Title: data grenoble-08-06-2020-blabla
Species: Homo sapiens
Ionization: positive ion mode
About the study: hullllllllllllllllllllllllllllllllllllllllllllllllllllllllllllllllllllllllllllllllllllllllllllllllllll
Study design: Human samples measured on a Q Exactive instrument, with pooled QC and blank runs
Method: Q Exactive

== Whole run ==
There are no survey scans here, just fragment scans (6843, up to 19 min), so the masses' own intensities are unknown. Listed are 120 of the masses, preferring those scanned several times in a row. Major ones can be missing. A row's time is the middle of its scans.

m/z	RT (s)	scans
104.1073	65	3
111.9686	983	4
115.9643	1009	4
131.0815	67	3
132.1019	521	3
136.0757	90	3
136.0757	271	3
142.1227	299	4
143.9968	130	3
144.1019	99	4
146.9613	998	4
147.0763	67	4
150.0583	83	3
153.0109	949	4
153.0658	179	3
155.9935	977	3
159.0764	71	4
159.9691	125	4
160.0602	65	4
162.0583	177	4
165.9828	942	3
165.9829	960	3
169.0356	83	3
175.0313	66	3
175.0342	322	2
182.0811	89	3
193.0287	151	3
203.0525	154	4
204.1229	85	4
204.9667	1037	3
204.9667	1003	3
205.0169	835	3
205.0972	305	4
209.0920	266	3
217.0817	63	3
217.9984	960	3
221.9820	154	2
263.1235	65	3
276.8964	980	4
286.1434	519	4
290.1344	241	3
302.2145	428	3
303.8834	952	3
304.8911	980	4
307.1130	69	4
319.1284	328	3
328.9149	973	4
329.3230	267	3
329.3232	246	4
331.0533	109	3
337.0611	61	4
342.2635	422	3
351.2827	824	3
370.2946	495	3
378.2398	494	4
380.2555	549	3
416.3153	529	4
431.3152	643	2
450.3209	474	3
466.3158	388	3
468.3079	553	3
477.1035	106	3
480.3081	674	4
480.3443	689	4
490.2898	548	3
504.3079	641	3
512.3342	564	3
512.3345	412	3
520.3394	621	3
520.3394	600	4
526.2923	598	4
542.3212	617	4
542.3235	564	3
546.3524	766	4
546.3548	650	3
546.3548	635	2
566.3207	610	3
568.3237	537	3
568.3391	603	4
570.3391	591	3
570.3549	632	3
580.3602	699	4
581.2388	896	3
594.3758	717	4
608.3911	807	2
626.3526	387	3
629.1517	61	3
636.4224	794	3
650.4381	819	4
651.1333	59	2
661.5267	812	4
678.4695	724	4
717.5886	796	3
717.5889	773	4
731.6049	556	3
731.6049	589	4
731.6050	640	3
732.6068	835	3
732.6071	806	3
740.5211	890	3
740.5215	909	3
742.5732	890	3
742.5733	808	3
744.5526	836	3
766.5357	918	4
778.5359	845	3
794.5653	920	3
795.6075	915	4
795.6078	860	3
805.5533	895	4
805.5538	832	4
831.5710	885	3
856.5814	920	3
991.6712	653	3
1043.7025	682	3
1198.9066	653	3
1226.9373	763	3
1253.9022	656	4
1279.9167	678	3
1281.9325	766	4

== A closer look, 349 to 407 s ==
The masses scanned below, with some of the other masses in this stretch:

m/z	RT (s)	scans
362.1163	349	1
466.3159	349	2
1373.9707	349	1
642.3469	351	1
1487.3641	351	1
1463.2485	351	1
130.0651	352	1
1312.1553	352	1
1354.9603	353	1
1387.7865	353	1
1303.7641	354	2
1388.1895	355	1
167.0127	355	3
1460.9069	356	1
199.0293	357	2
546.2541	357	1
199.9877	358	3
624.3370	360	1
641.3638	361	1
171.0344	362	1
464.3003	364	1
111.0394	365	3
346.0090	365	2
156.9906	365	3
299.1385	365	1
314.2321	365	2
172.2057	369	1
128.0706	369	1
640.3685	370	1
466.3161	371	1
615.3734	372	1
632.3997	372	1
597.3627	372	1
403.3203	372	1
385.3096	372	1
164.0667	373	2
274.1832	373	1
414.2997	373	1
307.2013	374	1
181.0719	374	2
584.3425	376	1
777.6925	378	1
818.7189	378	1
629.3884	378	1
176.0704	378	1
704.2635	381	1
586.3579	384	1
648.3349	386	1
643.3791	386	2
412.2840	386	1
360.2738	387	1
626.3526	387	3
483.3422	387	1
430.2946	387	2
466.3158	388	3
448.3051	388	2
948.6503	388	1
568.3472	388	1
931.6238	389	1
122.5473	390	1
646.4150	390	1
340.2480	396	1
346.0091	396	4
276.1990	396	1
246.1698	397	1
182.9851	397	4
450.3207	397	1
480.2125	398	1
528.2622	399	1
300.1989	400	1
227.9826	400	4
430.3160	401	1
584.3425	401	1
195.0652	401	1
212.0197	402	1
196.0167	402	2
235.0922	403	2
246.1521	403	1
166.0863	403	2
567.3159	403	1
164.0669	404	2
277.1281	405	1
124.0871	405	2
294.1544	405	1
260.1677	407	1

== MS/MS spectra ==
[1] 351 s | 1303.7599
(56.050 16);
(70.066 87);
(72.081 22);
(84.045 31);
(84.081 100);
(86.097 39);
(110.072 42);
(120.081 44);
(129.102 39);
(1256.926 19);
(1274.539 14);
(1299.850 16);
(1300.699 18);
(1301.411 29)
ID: Fragments with one fitting formula: 129.102 C6H13N2O+, 120.081 C8H10N+, 110.072 C5H8N3+, 86.097 C5H12N+, 84.081 C5H10N+, 84.045 C4H6NO+, 72.081 C4H10N+, 70.066 C4H8N+. Possible markers: 120.081 (phenylalanine immonium), 110.072 (histidine immonium), 86.097 (leucine or isoleucine immonium).

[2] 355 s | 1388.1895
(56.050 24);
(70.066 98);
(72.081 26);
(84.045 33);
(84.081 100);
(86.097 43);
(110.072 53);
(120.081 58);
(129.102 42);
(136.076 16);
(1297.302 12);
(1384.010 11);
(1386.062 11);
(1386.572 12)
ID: Fragments with one fitting formula: 129.102 C6H13N2O+, 120.081 C8H10N+, 110.072 C5H8N3+, 86.097 C5H12N+, 84.081 C5H10N+, 84.045 C4H6NO+, 72.081 C4H10N+, 70.066 C4H8N+. Possible markers: 120.081 (phenylalanine immonium), 110.072 (histidine immonium), 86.097 (leucine or isoleucine immonium).

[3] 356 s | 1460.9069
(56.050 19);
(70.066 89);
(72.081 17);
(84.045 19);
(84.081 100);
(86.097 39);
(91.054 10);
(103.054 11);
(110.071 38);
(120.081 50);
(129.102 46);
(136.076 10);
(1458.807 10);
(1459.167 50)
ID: Fragments with one fitting formula: 136.076 C8H10NO+, 120.081 C8H10N+, 110.071 C5H8N3+, 103.054 C8H7+, 91.054 C7H7+, 86.097 C5H12N+, 84.081 C5H10N+, 84.045 C4H6NO+, 72.081 C4H10N+, 70.066 C4H8N+. Possible markers: 120.081 (phenylalanine immonium), 110.071 (histidine immonium), 86.097 (leucine or isoleucine immonium).

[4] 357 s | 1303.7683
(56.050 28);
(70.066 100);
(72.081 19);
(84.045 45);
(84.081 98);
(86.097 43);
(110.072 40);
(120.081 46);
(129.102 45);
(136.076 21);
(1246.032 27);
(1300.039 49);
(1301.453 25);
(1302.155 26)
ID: Fragments with one fitting formula: 136.076 C8H10NO+, 129.102 C6H13N2O+, 120.081 C8H10N+, 110.072 C5H8N3+, 86.097 C5H12N+, 84.081 C5H10N+, 84.045 C4H6NO+, 72.081 C4H10N+, 70.066 C4H8N+. Possible markers: 136.076 (tyrosine immonium), 120.081 (phenylalanine immonium), 110.072 (histidine immonium).

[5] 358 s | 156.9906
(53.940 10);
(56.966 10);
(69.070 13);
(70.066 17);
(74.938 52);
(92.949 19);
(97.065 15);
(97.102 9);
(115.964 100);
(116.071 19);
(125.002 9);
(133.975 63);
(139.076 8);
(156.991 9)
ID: Likely inorganic or metal-containing ion.

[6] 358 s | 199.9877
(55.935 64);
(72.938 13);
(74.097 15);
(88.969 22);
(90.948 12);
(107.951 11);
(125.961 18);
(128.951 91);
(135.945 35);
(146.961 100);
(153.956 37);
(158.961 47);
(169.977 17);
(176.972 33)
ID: Likely inorganic or metal-containing ion.

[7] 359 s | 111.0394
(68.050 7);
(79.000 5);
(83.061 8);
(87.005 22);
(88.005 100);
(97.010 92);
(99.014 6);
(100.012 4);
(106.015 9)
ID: Unknown.

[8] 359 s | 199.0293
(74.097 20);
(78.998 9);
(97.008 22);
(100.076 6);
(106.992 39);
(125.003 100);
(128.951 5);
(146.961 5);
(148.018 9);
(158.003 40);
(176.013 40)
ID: No confident match or formula.

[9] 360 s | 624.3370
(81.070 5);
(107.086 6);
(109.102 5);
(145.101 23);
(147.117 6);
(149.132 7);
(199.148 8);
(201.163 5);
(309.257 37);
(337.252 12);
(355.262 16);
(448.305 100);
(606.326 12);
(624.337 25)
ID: The ion is C32H50NO11+.
Annotated peaks:
m/z 81.070 C6H9+
m/z 107.086 C8H11+
m/z 109.102 C8H13+
m/z 145.101 C11H13+
m/z 147.117 C11H15+
m/z 149.132 C11H17+
m/z 199.148 C15H19+
m/z 624.337 C32H50NO11+ precursor

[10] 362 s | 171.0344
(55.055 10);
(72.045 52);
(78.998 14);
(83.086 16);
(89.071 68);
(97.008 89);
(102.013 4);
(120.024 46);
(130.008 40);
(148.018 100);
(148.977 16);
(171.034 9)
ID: Unknown.

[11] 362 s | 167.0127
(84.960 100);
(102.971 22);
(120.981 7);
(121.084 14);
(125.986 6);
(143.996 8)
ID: Likely inorganic or metal-containing ion.

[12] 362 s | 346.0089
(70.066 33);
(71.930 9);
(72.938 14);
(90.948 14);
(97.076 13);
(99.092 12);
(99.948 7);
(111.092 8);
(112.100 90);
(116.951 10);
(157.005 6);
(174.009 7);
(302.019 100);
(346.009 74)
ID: Likely iron adduct ion: FeC10H14N2O8+.

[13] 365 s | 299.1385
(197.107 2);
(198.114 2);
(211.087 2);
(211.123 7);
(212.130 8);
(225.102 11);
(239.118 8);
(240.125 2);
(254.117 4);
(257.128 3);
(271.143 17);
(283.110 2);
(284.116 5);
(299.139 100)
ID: Ion C17H19N2O3+, likely [M+H]+ of C17H18N2O3; structure open.

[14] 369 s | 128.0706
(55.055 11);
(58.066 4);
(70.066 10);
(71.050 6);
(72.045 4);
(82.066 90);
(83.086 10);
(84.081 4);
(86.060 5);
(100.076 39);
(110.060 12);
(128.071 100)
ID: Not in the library, but it fragments like 4-Hydroxy-2,5-Dimethylfuran-3(2h)-One (CC1=C(O)C(=O)C(C)O1) offset by -0.9840 = +HN -O. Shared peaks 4, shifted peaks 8. So [M+H]+ of C6H9NO2. Treat the relationship as a lead only.
Annotated peaks:
m/z 55.055 C4H7+ (C2H3NO2 lost)
m/z 58.066 C3H8N+ (C3H2O2 lost)
m/z 70.066 C4H8N+ (C2H2O2 lost)
m/z 71.050 C4H7O+ (C2H3NO lost)
m/z 82.066 C5H8N+ (CH2O2 lost)
m/z 84.081 C5H10N+ (CO2 lost)
m/z 86.060 C4H8NO+ (C2H2O lost)
m/z 100.076 C5H10NO+ (CO lost)
m/z 110.060 C6H8NO+ (H2O lost)
m/z 128.071 C6H10NO2+ precursor

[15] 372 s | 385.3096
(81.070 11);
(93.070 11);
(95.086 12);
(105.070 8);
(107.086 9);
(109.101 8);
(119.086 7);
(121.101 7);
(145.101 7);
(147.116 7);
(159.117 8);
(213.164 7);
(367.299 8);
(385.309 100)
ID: The ion is C26H41O2+. Likely class: Steroids and steroid derivatives. Possibly formed in the source.
Annotated peaks:
m/z 81.070 C6H9+
m/z 93.070 C7H9+
m/z 95.086 C7H11+
m/z 105.070 C8H9+
m/z 107.086 C8H11+
m/z 109.101 C8H13+
m/z 119.086 C9H11+
m/z 121.101 C9H13+
m/z 145.101 C11H13+
m/z 147.116 C11H15+
m/z 159.117 C12H15+
m/z 213.164 C16H21+
m/z 385.309 C26H41O2+ precursor

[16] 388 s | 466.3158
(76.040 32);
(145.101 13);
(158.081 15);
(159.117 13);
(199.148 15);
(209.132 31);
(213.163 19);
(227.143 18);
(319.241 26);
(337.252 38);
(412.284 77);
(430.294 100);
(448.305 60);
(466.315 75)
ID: Level 2: glycocholic acid | C26H43NO6 | [M+H]+ | CC(CCC(=O)NCC(=O)O)C1CCC2C3C(O)CC4CC(O)CCC4(C)C3CC(O)C12C.
Annotated peaks:
m/z 76.040 C2H6NO2+
m/z 145.101 C11H13+
m/z 158.081 C7H12NO3+ from *C(C)CCC(=O)NCC(=O)O
m/z 159.117 C12H15+
m/z 199.148 C15H19+
m/z 209.132 C16H17+
m/z 213.163 C16H21+
m/z 227.143 C16H19O+
m/z 412.284 C23H40O6+•
m/z 466.315 C26H44NO6+ precursor

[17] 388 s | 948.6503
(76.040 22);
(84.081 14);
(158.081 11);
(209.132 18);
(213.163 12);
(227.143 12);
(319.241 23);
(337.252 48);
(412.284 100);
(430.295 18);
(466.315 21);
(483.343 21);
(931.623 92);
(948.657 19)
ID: Appears at about the same time as scan 16, and the two masses fit one molecule, C26H43NO6, as [M+H]+ there and [2M+NH4]+ here. glycocholic acid, CC(CCC(=O)NCC(=O)O)C1CCC2C3C(O)CC4CC(O)CCC4(C)C3CC(O)C12C or a close isomer (C26H43NO6, [2M+NH4]+). This ion alone may not settle the call.
Annotated peaks:
m/z 76.040 C2H6NO2+
m/z 84.081 C5H10N+
m/z 158.081 C7H12NO3+
m/z 209.132 C16H17+
m/z 227.143 C16H19O+
m/z 337.252 C22H31N3+•
m/z 412.284 C23H40O6+•
m/z 948.657 C52H90N3O12+ precursor

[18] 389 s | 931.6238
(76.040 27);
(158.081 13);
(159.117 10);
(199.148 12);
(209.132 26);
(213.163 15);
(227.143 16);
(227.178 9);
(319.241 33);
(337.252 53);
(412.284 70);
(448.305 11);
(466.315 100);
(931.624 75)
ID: Elutes with scan 16, and together they fit one molecule, C26H43NO6, as [M+H]+ there and [2M+H]+ here. So this ion is probably C52H87N2O12+.
Annotated peaks:
m/z 76.040 C2H6NO2+
m/z 158.081 C7H12NO3+
m/z 159.117 C12H15+
m/z 199.148 C15H19+
m/z 213.163 C16H21+
m/z 227.143 C16H19O+
m/z 412.284 C23H40O6+•
m/z 931.624 C52H87N2O12+ precursor

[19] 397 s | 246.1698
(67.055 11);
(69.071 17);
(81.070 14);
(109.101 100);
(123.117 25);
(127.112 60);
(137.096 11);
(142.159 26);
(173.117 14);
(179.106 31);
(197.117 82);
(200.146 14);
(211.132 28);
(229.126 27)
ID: The ion is C12H24NO4+. Likely class: Keto acids and derivatives.
Annotated peaks:
m/z 67.055 C5H7+
m/z 69.071 C5H9+
m/z 81.070 C6H9+
m/z 109.101 C8H13+
m/z 123.117 C9H15+
m/z 127.112 C8H15O+
m/z 137.096 C9H13O+
m/z 173.117 C9H17O3+ (C3H7NO lost)
m/z 179.106 C11H15O2+
m/z 197.117 C11H17O3+
m/z 211.132 C12H19O3+ (H2O + NH3 lost)

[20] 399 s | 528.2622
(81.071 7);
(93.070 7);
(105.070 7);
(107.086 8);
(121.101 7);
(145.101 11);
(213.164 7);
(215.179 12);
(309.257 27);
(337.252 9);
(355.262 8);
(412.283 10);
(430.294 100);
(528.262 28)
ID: Tentative composition C26H42NO8S+.

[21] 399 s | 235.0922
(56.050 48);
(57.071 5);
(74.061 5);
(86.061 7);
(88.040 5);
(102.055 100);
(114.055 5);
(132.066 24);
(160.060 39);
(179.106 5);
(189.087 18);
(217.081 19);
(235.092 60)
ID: Likely Ethylenediaminetriacetic acid, O=C(O)CNCCN(CC(=O)O)CC(=O)O (C8H14N2O6, [M+H]+).
Annotated peaks:
m/z 56.050 C3H6N+
m/z 57.071 C4H9+
m/z 74.061 C3H8NO+
m/z 86.061 C4H8NO+
m/z 88.040 C3H6NO2+
m/z 102.055 C4H8NO2+ from *CCNCC(=O)O
m/z 114.055 C5H8NO2+
m/z 132.066 C5H10NO3+
m/z 160.060 C6H10NO4+ from *CCN(CC(=O)O)CC(=O)O
m/z 189.087 C7H13N2O4+ (CH2O2 lost)
m/z 235.092 C8H15N2O6+ precursor
Ranked candidates for C8H14N2O6 [M+H]+:
Ethylenediaminetriacetic acid, O=C(O)CNCCN(CC(=O)O)CC(=O)O 71%
other 29%

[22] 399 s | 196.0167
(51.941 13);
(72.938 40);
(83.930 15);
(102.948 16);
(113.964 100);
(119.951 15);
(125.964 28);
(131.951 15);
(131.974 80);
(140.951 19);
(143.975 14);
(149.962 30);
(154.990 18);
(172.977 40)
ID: Likely inorganic or metal-containing ion.

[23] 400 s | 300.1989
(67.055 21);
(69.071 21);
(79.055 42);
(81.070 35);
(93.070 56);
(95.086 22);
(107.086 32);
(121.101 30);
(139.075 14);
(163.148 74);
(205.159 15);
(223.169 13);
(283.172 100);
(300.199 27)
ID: The ion is C16H30NO2S+.
Annotated peaks:
m/z 67.055 C5H7+
m/z 69.071 C5H9+
m/z 79.055 C6H7+
m/z 81.070 C6H9+
m/z 93.070 C7H9+
m/z 95.086 C7H11+
m/z 107.086 C8H11+
m/z 121.101 C9H13+
m/z 139.075 C8H11O2+
m/z 163.148 C12H19+
m/z 205.159 C14H21O+
m/z 223.169 C14H23O2+ (C2H7NS lost)
m/z 300.199 C16H30NO2S+ precursor

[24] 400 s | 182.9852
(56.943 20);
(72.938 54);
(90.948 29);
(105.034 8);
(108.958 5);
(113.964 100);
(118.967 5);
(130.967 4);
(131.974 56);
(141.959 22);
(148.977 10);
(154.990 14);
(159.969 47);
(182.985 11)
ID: Likely inorganic or metal-containing ion.

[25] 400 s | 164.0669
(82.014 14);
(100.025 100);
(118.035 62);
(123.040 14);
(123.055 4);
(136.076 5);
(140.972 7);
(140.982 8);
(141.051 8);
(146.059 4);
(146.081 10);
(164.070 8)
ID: Likely magnesium adduct ion: MgC6H10N3O+.

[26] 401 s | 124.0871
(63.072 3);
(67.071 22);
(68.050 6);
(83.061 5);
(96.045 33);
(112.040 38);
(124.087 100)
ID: Tentative composition C6H10N3+. This spectrum alone may not be enough to confirm it.

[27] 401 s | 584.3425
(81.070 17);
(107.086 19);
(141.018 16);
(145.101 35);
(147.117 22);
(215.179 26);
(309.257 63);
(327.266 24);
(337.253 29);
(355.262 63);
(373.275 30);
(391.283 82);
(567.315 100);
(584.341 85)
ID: Ion C30H50NO10+, likely [M+NH4]+ of C30H46O10; structure open.

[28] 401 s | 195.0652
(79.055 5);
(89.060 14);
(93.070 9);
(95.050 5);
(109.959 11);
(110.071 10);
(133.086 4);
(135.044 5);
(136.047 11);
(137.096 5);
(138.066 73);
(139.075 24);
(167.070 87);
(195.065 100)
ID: The ion is C10H11O4+.

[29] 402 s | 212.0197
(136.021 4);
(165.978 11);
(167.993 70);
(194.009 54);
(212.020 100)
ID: Likely 2-(1,3-benzothiazol-2-ylsulfanyl)ethanol, OCCSc1nc2ccccc2s1 (C9H9NOS2, [M+H]+).
Annotated peaks:
m/z 136.021 C7H6NS+ from *c1nc2ccccc2s1
m/z 165.978 C7H4NS2+ (C2H6O lost)
m/z 167.993 C7H6NS2+ (C2H4O lost)
m/z 194.009 C9H8NS2+ (H2O lost)
m/z 212.020 C9H10NOS2+ precursor
Ranked candidates for C9H9NOS2 [M+H]+:
2-(1,3-benzothiazol-2-ylsulfanyl)ethanol, OCCSc1nc2ccccc2s1 79%
other 21%

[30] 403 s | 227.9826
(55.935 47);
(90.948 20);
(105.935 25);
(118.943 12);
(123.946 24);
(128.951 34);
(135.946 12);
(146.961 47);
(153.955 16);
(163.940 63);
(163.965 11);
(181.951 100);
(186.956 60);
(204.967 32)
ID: Likely inorganic or metal-containing ion.

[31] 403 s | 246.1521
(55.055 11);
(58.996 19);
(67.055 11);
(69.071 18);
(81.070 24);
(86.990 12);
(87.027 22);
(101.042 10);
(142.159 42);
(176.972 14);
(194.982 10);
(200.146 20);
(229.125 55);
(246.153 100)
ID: [M+H]+ of C12H23NO2S; best candidate, uncertain: 2-octyl-1,3-thiazolidine-4-carboxylic acid, CCCCCCCCC1NC(C(=O)O)CS1.
Annotated peaks:
m/z 55.055 C4H7+
m/z 58.996 C2H3S+
m/z 67.055 C5H7+
m/z 69.071 C5H9+
m/z 81.070 C6H9+
m/z 86.990 C3H3OS+
m/z 87.027 C4H7S+
m/z 101.042 C5H9S+
m/z 142.159 C9H20N+
m/z 200.146 C11H22NS+ (CH2O2 lost)
m/z 229.125 C12H21O2S+ (NH3 lost)
m/z 246.153 C12H24NO2S+ precursor
Ranked candidates for C12H23NO2S [M+H]+:
2-octyl-1,3-thiazolidine-4-carboxylic acid, CCCCCCCCC1NC(C(=O)O)CS1 69%
other 31%

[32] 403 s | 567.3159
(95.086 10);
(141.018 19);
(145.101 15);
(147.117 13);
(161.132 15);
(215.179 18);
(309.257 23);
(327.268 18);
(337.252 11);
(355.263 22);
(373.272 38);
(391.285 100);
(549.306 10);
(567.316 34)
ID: Comes out with scan 27, and together they fit one molecule, C30H46O10, as [M+NH4]+ there and [M+H]+ here. The ion is then C30H47O10+.
Annotated peaks:
m/z 95.086 C7H11+
m/z 141.018 C6H5O4+
m/z 145.101 C11H13+
m/z 147.117 C11H15+
m/z 161.132 C12H17+
m/z 327.268 C23H35O+
m/z 391.285 C24H39O4+
m/z 549.306 C30H45O9+ (H2O lost)
m/z 567.316 C30H47O10+ precursor
Ranked candidates for C30H46O10 [M+H]+:
CC(CCC(=O)O)C1CCC2C3CCC4CC(OC(=O)C(O)C(O)C(O)C(O)C=O)CCC4(C)C3CC(=O)C12C (in silico) 14%
CC(CCC(=O)O)C1CCC2C3CCC4CC(OC5OC(C(=O)O)C(O)C(O)C5O)CCC4(C)C3CC(=O)C12C (in silico) 4%
other 82%

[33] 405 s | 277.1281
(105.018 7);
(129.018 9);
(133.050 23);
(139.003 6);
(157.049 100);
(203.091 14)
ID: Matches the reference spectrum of Triethyl citrate. Formula C12H20O7, ion [M+H]+, structure O(CC)C(=O)C(O)(CC(=O)OCC)CC(=O)OCC.
Annotated peaks:
m/z 105.018 C3H5O4+
m/z 129.018 C5H5O4+
m/z 133.050 C5H9O4+
m/z 157.049 C7H9O4+
m/z 203.091 C9H15O5+ (C3H6O2 lost)

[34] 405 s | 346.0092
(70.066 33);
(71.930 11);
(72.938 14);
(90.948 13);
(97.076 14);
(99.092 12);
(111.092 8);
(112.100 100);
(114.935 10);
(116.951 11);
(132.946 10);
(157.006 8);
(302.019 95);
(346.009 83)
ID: Likely iron adduct ion: FeC10H14N2O8+.

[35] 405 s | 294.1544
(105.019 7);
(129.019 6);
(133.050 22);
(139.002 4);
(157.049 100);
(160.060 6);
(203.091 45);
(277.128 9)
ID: Appears at about the same time as scan 33, and together they fit one molecule, C12H20O7, as [M+H]+ there and [M+NH4]+ here. Likely Triethyl citrate, CCOC(=O)CC(O)(CC(=O)OCC)C(=O)OCC (C12H20O7, [M+NH4]+).
Annotated peaks:
m/z 105.019 C3H5O4+
m/z 129.019 C5H5O4+
m/z 133.050 C5H9O4+
m/z 157.049 C7H9O4+
m/z 160.060 C6H10NO4+
m/z 203.091 C9H15O5+ (C3H9NO2 lost)
Ranked candidates for C12H20O7 [M+NH4]+:
Triethyl citrate, CCOC(=O)CC(O)(CC(=O)OCC)C(=O)OCC 87%
other 13%

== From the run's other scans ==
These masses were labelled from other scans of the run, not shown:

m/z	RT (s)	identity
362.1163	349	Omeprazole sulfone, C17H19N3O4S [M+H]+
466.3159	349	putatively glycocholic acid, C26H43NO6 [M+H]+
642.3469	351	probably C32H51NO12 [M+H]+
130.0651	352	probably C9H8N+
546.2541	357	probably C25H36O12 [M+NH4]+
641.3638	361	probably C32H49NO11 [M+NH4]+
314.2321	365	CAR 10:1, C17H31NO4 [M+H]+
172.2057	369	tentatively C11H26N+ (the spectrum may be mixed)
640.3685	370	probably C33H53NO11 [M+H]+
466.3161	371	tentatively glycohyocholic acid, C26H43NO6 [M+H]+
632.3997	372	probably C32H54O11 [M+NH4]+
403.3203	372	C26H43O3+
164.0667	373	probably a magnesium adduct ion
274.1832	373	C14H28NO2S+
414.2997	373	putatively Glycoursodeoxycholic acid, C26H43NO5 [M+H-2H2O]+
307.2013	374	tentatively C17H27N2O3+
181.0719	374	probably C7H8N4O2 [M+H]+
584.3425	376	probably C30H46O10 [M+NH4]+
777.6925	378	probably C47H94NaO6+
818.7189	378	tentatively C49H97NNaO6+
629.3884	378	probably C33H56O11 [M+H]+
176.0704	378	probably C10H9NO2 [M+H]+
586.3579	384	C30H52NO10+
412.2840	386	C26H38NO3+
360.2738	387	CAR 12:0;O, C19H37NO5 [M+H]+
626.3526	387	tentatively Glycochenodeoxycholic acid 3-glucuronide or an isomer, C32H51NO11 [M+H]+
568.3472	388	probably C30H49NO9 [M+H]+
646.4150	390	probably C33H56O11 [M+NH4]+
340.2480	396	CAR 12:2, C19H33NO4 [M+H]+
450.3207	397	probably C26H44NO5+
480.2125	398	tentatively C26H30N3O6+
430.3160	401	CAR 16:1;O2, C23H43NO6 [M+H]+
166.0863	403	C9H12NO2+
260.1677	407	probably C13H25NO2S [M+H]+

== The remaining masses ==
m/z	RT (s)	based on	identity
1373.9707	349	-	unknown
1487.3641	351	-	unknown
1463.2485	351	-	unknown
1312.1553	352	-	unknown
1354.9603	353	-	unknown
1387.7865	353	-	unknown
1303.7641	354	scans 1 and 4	unknown
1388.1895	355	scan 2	unknown
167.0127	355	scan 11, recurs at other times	probably an inorganic or metal-containing ion (perhaps background, or a peak's tail)
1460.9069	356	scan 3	unknown
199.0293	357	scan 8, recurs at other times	unknown (perhaps background, or a peak's tail)
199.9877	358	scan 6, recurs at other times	probably an inorganic or metal-containing ion (perhaps background, or a peak's tail)
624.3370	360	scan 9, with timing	probably [M+H]+ of the molecule that gives 641.3638 (C32H49NO11)
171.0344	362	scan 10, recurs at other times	unknown (perhaps background, or a peak's tail)
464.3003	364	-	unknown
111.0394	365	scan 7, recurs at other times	unknown (perhaps background, or a peak's tail)
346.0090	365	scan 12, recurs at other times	probably an iron adduct ion (perhaps background, or a peak's tail)
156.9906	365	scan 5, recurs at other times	probably an inorganic or metal-containing ion (perhaps background, or a peak's tail)
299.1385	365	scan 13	probably C17H18N2O3 [M+H]+
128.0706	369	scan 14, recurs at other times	probably C6H9NO2 [M+H]+ (perhaps background, or a peak's tail)
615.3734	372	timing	probably [M+H]+ of the molecule that gives 632.3997 (C32H54O11)
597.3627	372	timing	probably [M+H-H2O]+ of the molecule that gives 632.3997 (C32H54O11)
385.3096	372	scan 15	C26H41O2+
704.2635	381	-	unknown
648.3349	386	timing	probably [M+Na]+ of the molecule that gives 626.3526 (tentatively Glycochenodeoxycholic acid 3-glucuronide or an isomer)
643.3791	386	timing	probably [M+NH4]+ of the molecule that gives 626.3526 (tentatively Glycochenodeoxycholic acid 3-glucuronide or an isomer)
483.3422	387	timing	probably [M+NH4]+ of the molecule that gives 466.3158 (putatively glycocholic acid)
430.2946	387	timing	probably [M+H-2H2O]+ of the molecule that gives 466.3158 (putatively glycocholic acid)
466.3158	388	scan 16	putatively glycocholic acid, C26H43NO6 [M+H]+
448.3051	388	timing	probably [M+H-H2O]+ of the molecule that gives 466.3158 (putatively glycocholic acid)
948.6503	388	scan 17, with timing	probably [2M+NH4]+ of the molecule that gives 466.3158 (putatively glycocholic acid)
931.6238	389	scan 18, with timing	probably [2M+H]+ of the molecule that gives 466.3158 (putatively glycocholic acid)
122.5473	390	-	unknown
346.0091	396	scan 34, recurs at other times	probably an iron adduct ion (perhaps background, or a peak's tail)
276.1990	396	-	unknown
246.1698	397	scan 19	C12H24NO4+
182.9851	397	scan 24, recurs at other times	probably an inorganic or metal-containing ion (perhaps background, or a peak's tail)
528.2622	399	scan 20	tentatively C26H42NO8S+
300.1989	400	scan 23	C16H30NO2S+
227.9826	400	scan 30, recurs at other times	probably an inorganic or metal-containing ion (perhaps background, or a peak's tail)
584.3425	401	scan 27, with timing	probably [M+NH4]+ of the molecule that gives 567.3159 (C30H46O10)
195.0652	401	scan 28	probably C10H11O4+
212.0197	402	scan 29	likely 2-(1,3-benzothiazol-2-ylsulfanyl)ethanol, C9H9NOS2 [M+H]+, usually a lab contaminant
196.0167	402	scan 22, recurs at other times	probably an inorganic or metal-containing ion (perhaps background, or a peak's tail)
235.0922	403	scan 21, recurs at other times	likely Ethylenediaminetriacetic acid, C8H14N2O6 [M+H]+ (perhaps background, or a peak's tail)
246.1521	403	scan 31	tentatively 2-octyl-1,3-thiazolidine-4-carboxylic acid, C12H23NO2S [M+H]+
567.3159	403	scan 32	probably C30H46O10 [M+H]+
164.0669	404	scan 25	probably a magnesium adduct ion
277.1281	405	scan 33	putatively Triethyl citrate, C12H20O7 [M+H]+, usually a lab contaminant
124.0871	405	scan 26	tentatively C6H10N3+
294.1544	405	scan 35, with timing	probably [M+NH4]+ of the molecule that gives 277.1281 (putatively Triethyl citrate), usually a lab contaminant

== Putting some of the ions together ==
- At 361 s, 2 masses probably come from one molecule, C32H49NO11: 641.3638 [M+NH4]+ and 624.3370 [M+H]+.
- At 372 s, 3 masses probably come from one molecule, C32H54O11: 632.3997 [M+NH4]+, 615.3734 [M+H]+ and 597.3627 [M+H-H2O]+.
- At 387 s, 3 masses probably come from one molecule, tentatively Glycochenodeoxycholic acid 3-glucuronide or an isomer (C32H51NO11): 626.3526 [M+H]+, 648.3349 [M+Na]+ and 643.3791 [M+NH4]+.
- At 388 s, 6 masses probably come from one molecule, putatively glycocholic acid (C26H43NO6): 466.3158 [M+H]+, 483.3422 [M+NH4]+, 448.3051 [M+H-H2O]+, 430.2946 [M+H-2H2O]+, 931.6238 [2M+H]+ and 948.6503 [2M+NH4]+.
- At 403 s, 2 masses probably come from one molecule, C30H46O10: 567.3159 [M+H]+ and 584.3425 [M+NH4]+.
- At 405 s, 2 masses probably come from one molecule, putatively Triethyl citrate (C12H20O7), usually a lab contaminant: 277.1281 [M+H]+ and 294.1544 [M+NH4]+.